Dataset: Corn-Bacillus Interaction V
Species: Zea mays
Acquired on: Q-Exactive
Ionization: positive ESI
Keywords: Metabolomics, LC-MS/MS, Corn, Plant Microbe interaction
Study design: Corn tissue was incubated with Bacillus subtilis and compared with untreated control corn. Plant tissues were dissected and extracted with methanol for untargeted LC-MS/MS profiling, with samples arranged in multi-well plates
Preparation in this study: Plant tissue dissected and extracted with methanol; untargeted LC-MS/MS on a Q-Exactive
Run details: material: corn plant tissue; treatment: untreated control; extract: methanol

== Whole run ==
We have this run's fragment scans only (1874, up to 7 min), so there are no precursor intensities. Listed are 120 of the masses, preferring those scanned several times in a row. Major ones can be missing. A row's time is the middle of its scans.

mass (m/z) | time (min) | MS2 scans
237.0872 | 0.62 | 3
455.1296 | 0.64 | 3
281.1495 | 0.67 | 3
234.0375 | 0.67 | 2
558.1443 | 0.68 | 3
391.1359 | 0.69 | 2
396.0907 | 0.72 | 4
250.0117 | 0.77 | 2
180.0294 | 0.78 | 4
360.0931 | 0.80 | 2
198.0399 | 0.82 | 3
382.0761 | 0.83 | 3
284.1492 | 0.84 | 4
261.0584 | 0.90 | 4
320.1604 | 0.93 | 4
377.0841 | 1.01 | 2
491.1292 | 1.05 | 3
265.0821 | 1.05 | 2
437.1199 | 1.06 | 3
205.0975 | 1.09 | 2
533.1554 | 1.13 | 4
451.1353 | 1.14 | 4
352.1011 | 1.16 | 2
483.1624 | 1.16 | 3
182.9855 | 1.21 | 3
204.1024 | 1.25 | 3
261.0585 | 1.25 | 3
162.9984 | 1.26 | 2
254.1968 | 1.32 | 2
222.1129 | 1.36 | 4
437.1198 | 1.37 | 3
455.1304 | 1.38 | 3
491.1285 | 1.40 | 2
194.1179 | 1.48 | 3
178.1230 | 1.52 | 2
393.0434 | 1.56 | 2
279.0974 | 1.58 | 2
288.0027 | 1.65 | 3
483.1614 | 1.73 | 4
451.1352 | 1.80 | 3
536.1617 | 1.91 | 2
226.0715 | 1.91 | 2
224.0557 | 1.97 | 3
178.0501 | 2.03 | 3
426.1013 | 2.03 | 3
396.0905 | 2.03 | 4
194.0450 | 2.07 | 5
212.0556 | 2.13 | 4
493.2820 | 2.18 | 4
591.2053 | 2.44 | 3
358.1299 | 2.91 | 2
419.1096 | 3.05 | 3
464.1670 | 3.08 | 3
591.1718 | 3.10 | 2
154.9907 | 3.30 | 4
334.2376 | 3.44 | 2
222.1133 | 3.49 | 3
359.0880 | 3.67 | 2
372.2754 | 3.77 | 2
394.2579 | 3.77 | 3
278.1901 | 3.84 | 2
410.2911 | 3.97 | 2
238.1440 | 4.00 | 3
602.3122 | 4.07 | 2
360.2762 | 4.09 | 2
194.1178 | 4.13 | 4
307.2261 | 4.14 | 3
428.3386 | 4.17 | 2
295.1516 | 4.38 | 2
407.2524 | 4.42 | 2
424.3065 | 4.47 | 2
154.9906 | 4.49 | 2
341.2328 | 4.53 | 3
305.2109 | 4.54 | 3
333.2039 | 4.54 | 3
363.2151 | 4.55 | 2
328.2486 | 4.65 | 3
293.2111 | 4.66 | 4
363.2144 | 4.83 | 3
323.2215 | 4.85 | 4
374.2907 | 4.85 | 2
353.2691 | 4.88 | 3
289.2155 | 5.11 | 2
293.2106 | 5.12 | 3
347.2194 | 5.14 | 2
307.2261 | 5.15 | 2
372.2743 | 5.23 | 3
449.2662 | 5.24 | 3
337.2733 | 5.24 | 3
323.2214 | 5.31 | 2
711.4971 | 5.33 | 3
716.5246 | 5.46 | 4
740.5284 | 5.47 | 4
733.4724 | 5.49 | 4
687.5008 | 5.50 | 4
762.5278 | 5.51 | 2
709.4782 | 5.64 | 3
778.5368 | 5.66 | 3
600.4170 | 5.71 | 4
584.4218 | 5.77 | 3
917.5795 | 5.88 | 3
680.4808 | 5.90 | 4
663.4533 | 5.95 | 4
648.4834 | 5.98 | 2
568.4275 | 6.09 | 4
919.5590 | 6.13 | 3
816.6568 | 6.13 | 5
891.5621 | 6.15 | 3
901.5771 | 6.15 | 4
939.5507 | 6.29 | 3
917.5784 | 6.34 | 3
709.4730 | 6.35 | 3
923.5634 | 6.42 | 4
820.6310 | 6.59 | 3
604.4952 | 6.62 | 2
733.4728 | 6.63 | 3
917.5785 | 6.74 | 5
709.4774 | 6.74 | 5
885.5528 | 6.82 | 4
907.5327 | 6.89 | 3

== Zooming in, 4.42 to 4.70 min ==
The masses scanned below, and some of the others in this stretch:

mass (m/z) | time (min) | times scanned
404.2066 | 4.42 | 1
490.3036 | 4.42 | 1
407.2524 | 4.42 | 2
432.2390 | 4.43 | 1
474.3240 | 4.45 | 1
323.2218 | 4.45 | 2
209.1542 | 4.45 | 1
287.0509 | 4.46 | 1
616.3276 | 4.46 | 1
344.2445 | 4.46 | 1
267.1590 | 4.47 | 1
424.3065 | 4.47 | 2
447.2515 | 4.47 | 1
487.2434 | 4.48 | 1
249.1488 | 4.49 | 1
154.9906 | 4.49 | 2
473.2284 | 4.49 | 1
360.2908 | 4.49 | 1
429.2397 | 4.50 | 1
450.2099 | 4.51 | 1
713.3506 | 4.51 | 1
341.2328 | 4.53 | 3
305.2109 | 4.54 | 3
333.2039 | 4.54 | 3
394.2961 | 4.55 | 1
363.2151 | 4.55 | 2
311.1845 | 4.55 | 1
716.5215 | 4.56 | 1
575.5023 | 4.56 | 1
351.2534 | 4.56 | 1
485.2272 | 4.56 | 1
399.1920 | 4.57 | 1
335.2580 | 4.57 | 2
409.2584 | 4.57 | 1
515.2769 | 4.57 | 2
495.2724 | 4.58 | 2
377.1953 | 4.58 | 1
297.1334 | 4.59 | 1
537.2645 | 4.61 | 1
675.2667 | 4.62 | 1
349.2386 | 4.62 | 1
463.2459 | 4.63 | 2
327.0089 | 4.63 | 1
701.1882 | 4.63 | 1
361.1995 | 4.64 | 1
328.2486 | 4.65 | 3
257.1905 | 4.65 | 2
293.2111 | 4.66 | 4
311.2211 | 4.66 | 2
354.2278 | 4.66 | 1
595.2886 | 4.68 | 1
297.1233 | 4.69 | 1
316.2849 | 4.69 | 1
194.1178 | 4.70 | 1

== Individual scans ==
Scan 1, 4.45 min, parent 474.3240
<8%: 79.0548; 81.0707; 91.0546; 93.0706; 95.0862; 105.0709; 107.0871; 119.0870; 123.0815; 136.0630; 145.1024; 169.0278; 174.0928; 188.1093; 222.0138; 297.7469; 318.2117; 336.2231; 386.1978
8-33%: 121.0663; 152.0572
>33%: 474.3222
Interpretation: Best ion formula, uncertain: C28H44NO5+. A better scan would help confirm this.

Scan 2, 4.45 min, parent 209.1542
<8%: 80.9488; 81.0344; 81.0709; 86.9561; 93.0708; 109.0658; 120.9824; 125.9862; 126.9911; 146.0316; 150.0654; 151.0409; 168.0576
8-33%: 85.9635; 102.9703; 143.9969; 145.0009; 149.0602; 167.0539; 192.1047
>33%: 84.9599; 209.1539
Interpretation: Best ion formula, uncertain: C13H21O2+. This spectrum alone may not be enough to confirm it.

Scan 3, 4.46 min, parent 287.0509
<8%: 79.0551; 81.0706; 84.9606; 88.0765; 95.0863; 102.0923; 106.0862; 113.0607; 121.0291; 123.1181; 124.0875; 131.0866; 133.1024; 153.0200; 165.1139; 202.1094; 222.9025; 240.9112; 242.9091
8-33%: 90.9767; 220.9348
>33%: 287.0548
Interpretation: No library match. Formula: undetermined.

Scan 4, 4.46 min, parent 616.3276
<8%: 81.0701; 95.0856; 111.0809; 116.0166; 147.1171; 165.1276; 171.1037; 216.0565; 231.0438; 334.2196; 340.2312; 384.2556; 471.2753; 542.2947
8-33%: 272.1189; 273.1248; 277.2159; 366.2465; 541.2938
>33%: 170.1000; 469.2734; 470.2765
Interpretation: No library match. Formula: undetermined. Fragments with one fitting formula: 95.0856 C7H11+, 81.0701 C6H9+.

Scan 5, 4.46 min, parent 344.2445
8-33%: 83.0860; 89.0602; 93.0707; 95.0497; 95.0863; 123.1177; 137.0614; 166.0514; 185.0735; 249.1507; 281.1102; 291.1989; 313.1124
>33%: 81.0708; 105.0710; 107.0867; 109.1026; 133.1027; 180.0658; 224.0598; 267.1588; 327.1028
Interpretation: Best ion formula, uncertain: C18H34NO5+. A better scan would help confirm this.

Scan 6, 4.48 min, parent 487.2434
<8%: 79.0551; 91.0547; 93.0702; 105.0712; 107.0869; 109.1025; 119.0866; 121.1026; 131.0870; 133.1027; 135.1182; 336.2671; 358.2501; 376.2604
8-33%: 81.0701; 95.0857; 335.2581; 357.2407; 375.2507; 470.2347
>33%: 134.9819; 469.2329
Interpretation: Best ion formula, uncertain: C22H41NaO8P+. Estimated probability 0.59.
Peak formulas, by exact mass: 79.0551: C6H7+; 81.0701: C6H9+; 93.0702: C7H9+; 95.0857: C7H11+; 119.0866: C9H11+; 134.9819: CH5NaO4P+; 375.2507: C21H36NaO4+; 469.2329: C22H39NaO7P+

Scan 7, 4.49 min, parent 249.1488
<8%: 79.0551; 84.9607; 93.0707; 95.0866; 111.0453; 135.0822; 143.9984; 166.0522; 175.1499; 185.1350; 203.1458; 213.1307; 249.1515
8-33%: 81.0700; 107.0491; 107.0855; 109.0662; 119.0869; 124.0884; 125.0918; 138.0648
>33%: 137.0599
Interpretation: C15H21O3+; most likely C15H20O3 as [M+H]+. No structure assigned. A better scan would help confirm this. Estimated probability 0.75.
Peak formulas, by exact mass: 79.0551: C6H7+; 81.0700: C6H9+; 95.0866: C7H11+; 107.0491: C7H7O+; 107.0855: C8H11+; 137.0599: C8H9O2+; 249.1515: C15H21O3+ (precursor)

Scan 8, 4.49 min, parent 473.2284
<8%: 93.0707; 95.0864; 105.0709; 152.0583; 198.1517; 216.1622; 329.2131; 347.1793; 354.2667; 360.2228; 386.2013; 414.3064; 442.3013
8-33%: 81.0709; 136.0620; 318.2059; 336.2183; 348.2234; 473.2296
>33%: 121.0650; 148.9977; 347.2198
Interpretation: Best ion formula, uncertain: C21H39NaO8P+. Estimated probability 0.51.
Peak formulas, by exact mass: 81.0709: C6H9+; 105.0709: C8H9+; 121.0650: C8H9O+; 148.9977: C2H7NaO4P+; 347.1793: C20H28O3P+; 347.2198: C19H32NaO4+; 473.2296: C21H39NaO8P+ (precursor)

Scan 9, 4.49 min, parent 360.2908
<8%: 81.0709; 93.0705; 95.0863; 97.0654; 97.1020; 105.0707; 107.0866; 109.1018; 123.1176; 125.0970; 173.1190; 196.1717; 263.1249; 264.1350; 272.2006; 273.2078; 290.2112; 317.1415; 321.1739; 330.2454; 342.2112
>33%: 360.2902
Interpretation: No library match. Formula: undetermined. Fragments with one fitting formula: 125.0970 C8H13O+, 123.1176 C9H15+, 109.1018 C8H13+, 107.0866 C8H11+, 105.0707 C8H9+, 97.1020 C7H13+, 97.0654 C6H9O+, 95.0863 C7H11+, 93.0705 C7H9+, 81.0709 C6H9+.

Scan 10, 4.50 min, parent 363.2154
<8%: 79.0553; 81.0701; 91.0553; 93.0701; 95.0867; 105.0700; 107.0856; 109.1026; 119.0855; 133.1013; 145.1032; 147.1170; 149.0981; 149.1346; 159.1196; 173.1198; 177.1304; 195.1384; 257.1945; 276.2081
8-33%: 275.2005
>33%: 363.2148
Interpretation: Best ion formula, uncertain: C19H32NaO5+. A better scan would help confirm this. Estimated probability 0.69.
Peak formulas, by exact mass: 79.0553: C6H7+; 81.0701: C6H9+; 91.0553: C7H7+; 93.0701: C7H9+; 105.0700: C8H9+; 107.0856: C8H11+; 119.0855: C9H11+; 133.1013: C10H13+; 147.1170: C11H15+; 195.1384: C12H19O2+; 275.2005: C18H27O2+; 276.2081: C18H28O2+•; 363.2148: C19H32NaO5+ (precursor)

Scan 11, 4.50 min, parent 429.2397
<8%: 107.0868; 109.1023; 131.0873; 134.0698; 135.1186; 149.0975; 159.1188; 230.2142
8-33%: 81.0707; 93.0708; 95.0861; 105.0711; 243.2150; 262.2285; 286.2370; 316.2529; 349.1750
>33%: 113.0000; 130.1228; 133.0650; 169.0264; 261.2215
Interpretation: Best ion formula, uncertain: C27H34NaO3+. This ion alone may not settle the call. Estimated probability 0.71.
Peak formulas, by exact mass: 81.0707: C6H9+; 93.0708: C7H9+; 95.0861: C7H11+; 109.1023: C8H13+; 133.0650: C9H9O+; 169.0264: C9H6NaO2+; 261.2215: C18H29O+

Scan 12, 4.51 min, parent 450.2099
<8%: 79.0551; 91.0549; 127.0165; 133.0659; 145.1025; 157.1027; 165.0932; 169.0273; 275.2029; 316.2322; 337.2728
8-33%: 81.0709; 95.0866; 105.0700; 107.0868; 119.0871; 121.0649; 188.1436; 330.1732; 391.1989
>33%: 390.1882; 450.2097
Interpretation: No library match. Formula: undetermined. Precursor loses C2H4O2 to 390.1882. Fragments with one fitting formula: 105.0700 C8H9+, 95.0866 C7H11+, 91.0549 C7H7+, 81.0709 C6H9+, 79.0551 C6H7+.

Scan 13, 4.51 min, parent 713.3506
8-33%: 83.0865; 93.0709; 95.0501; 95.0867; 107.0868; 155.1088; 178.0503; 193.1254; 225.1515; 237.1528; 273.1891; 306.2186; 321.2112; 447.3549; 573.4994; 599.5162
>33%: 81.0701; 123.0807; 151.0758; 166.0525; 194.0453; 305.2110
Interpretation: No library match. Formula: undetermined. Fragments with one fitting formula: 95.0867 C7H11+, 95.0501 C6H7O+, 93.0709 C7H9+, 83.0865 C6H11+, 81.0701 C6H9+.

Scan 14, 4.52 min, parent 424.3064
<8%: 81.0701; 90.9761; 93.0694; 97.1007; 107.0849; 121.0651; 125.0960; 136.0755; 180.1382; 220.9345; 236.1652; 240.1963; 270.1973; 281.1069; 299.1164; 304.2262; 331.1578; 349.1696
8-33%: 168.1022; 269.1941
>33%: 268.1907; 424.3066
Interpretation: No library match. Ranked ion formulas (unconfirmed): C24H42NO5+ 0.66. Under C24H42NO5+: fragments: 268.1907 C15H26NO3+, 168.1022 C9H14NO2+.

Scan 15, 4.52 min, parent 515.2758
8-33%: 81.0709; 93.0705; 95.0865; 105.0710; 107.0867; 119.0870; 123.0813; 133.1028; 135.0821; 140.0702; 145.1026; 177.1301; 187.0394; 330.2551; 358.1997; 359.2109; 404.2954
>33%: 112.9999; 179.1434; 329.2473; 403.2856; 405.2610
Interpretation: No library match. Formula: undetermined. Fragments with one fitting formula: 123.0813 C8H11O+, 105.0710 C8H9+, 95.0865 C7H11+, 93.0705 C7H9+, 81.0709 C6H9+.

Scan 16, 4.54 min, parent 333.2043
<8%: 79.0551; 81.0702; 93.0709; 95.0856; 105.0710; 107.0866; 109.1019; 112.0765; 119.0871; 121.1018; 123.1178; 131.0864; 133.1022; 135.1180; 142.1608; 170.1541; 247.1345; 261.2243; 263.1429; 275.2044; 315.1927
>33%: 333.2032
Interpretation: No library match. Ranked ion formulas (unconfirmed): C15H29N2O6+ 0.10. Precursor loses H2O to 315.1927. Fragments with one fitting formula: 133.1022 C10H13+, 131.0864 C10H11+, 123.1178 C9H15+, 121.1018 C9H13+, 112.0765 C6H10NO+, 109.1019 C8H13+, 107.0866 C8H11+, 105.0710 C8H9+, 95.0856 C7H11+, 93.0709 C7H9+, 81.0702 C6H9+, 79.0551 C6H7+.

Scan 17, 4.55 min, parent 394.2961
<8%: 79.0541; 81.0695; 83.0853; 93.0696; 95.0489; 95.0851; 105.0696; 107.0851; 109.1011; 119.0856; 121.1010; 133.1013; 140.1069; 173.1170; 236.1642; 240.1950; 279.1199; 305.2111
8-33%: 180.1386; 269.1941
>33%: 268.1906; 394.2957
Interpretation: Best ion formula, uncertain: C23H40NO4+. A better scan would help confirm this. Estimated probability 0.77.
Peak formulas, by exact mass: 180.1386: C11H18NO+; 268.1906: C15H26NO3+; 394.2957: C23H40NO4+ (precursor)

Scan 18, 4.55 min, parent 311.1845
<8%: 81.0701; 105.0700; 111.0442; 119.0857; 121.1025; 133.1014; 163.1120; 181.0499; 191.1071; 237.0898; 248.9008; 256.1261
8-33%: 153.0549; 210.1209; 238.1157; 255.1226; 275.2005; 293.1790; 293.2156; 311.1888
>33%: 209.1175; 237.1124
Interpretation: C17H27O5+; most likely C17H26O5 as [M+H]+. No structure assigned. Estimated probability 0.87.
Peak formulas, by exact mass: 81.0701: C6H9+; 105.0700: C8H9+; 111.0442: C6H7O2+; 119.0857: C9H11+; 133.1014: C10H13+; 153.0549: C8H9O3+; 163.1120: C11H15O+; 181.0499: C9H9O4+; 191.1071: C12H15O2+; 209.1175: C12H17O3+; 237.1124: C13H17O4+; 255.1226: C13H19O5+; 311.1888: C17H27O5+ (precursor)

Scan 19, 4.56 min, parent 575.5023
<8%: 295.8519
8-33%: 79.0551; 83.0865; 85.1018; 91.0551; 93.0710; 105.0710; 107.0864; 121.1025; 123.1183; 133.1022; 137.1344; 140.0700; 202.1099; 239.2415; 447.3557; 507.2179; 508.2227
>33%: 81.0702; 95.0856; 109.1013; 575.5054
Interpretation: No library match. Ranked ion formulas (unconfirmed): C37H67O4+ 0.69. Top candidate: [M+H]+ of C37H66O4. Under C37H67O4+: peaks explained: 133.1022 C10H13+, 109.1013 C8H13+, 107.0864 C8H11+, 105.0710 C8H9+, 95.0856 C7H11+, 93.0710 C7H9+, 91.0551 C7H7+, 85.1018 C6H13+, 83.0865 C6H11+, 81.0702 C6H9+, 79.0551 C6H7+.

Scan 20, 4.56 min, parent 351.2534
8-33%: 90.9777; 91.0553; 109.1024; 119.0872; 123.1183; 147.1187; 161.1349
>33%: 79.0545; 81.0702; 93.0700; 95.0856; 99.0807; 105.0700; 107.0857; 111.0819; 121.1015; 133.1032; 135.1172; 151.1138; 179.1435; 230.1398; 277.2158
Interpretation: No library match. Formula: undetermined. Fragments with one fitting formula: 135.1172 C10H15+, 121.1015 C9H13+, 107.0857 C8H11+, 105.0700 C8H9+, 95.0856 C7H11+, 93.0700 C7H9+, 91.0553 C7H7+, 81.0702 C6H9+, 79.0545 C6H7+. Possible markers: 91.0553 (benzyl or tropylium).

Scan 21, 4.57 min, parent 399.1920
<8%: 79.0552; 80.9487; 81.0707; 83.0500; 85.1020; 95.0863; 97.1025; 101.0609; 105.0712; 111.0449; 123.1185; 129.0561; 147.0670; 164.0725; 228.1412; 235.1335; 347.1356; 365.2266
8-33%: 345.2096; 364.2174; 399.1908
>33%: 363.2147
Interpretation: C19H33ClNaO5+; most likely C19H33ClO5 as [M+Na]+. No structure assigned. Estimated probability 0.82.
Peak formulas, by exact mass: 111.0449: C6H7O2+; 363.2147: C19H32NaO5+; 399.1908: C19H33ClNaO5+ (precursor)
Candidates for C19H33ClO5 [M+Na]+, with the chance of each: O=C(O)CCCCCCC1C(O)CC(O)C1C(O)=CCCCCCCl (0.07); O=C(O)CCCCCCC1C(O)CC(O)C1C=CC(O)CCCCCl (0.04); not listed (0.89)

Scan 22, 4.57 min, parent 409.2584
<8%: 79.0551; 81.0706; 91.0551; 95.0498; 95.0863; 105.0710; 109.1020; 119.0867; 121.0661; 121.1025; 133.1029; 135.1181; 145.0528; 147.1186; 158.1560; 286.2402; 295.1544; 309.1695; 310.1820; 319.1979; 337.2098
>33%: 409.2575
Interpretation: Best ion formula, uncertain: C23H37O6+. A better scan would help confirm this.

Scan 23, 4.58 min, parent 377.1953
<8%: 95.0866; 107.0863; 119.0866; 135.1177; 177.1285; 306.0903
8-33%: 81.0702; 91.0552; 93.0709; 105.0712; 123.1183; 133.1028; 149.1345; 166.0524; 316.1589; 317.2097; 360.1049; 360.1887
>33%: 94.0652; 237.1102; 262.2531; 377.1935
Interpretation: Best ion formula, uncertain: C19H30NaO6+. A better scan would help confirm this.

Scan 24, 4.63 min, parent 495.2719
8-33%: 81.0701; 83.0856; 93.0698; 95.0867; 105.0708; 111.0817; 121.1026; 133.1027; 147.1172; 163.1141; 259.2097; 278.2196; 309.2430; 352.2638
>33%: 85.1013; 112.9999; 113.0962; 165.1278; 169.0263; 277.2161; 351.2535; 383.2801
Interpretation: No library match. Formula: undetermined. Fragments with one fitting formula: 147.1172 C11H15+, 105.0708 C8H9+, 95.0867 C7H11+, 93.0698 C7H9+, 85.1013 C6H13+, 83.0856 C6H11+, 81.0701 C6H9+.

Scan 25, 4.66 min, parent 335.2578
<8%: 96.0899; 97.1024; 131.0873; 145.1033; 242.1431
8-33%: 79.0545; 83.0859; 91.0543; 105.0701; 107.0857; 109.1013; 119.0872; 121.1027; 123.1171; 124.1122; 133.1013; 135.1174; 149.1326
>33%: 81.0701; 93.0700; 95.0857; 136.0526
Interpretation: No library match. Formula: undetermined. Fragments with one fitting formula: 149.1326 C11H17+, 135.1174 C10H15+, 133.1013 C10H13+, 124.1122 C8H14N+, 123.1171 C9H15+, 109.1013 C8H13+, 107.0857 C8H11+, 105.0701 C8H9+, 95.0857 C7H11+, 93.0700 C7H9+, 91.0543 C7H7+, 83.0859 C6H11+, 81.0701 C6H9+, 79.0545 C6H7+.

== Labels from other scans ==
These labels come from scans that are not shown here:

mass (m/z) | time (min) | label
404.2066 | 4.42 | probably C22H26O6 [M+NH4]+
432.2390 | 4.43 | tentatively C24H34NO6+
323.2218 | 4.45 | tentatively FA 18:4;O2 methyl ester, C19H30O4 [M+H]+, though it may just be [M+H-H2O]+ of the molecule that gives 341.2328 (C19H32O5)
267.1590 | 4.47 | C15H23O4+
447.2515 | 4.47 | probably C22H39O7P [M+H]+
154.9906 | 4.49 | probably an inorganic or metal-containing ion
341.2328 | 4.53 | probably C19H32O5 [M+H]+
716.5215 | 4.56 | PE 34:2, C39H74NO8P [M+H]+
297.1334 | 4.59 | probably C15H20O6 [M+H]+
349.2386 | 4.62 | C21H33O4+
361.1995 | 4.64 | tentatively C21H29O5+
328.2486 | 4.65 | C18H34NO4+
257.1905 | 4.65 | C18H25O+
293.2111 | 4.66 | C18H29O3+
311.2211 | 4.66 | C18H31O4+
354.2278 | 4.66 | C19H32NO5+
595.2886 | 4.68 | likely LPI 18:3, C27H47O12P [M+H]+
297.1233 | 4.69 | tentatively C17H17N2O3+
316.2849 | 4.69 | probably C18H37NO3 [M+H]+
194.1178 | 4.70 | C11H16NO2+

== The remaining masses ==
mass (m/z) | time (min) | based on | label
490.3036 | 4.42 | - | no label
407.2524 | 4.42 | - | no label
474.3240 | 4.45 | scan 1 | tentatively C28H44NO5+
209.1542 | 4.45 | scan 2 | tentatively C13H21O2+
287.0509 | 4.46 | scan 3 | no label
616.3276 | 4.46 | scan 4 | no label
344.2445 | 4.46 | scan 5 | tentatively C18H34NO5+
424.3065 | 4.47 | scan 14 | no label
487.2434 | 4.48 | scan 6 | tentatively C22H41NaO8P+
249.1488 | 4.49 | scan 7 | probably C15H20O3 [M+H]+
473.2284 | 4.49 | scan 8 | tentatively C21H39NaO8P+
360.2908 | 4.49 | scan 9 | no label
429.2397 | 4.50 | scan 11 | tentatively C27H34NaO3+
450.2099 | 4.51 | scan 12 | no label
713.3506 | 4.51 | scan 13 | no label
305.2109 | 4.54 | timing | probably [M+H-2H2O]+ of the molecule that gives 341.2328 (C19H32O5)
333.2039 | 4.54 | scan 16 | no label
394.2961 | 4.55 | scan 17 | tentatively C23H40NO4+
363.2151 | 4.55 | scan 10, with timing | probably [M+Na]+ of the molecule that gives 341.2328 (C19H32O5)
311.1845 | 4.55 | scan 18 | probably C17H26O5 [M+H]+
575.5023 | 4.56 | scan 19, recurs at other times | no label (perhaps background, or a peak's tail)
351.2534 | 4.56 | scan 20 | no label
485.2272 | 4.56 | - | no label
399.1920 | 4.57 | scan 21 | probably C19H33ClO5 [M+Na]+
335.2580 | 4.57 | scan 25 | no label
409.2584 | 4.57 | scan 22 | tentatively C23H37O6+
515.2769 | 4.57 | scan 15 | no label
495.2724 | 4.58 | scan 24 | no label
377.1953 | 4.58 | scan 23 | tentatively C19H30NaO6+
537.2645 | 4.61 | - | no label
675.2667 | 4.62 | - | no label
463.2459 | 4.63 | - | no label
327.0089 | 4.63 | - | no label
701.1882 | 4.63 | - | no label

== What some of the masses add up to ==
- At 4.53 min, 3 masses probably come from one molecule, C19H32O5: 341.2328 [M+H]+, 363.2151 [M+Na]+ and 305.2109 [M+H-2H2O]+.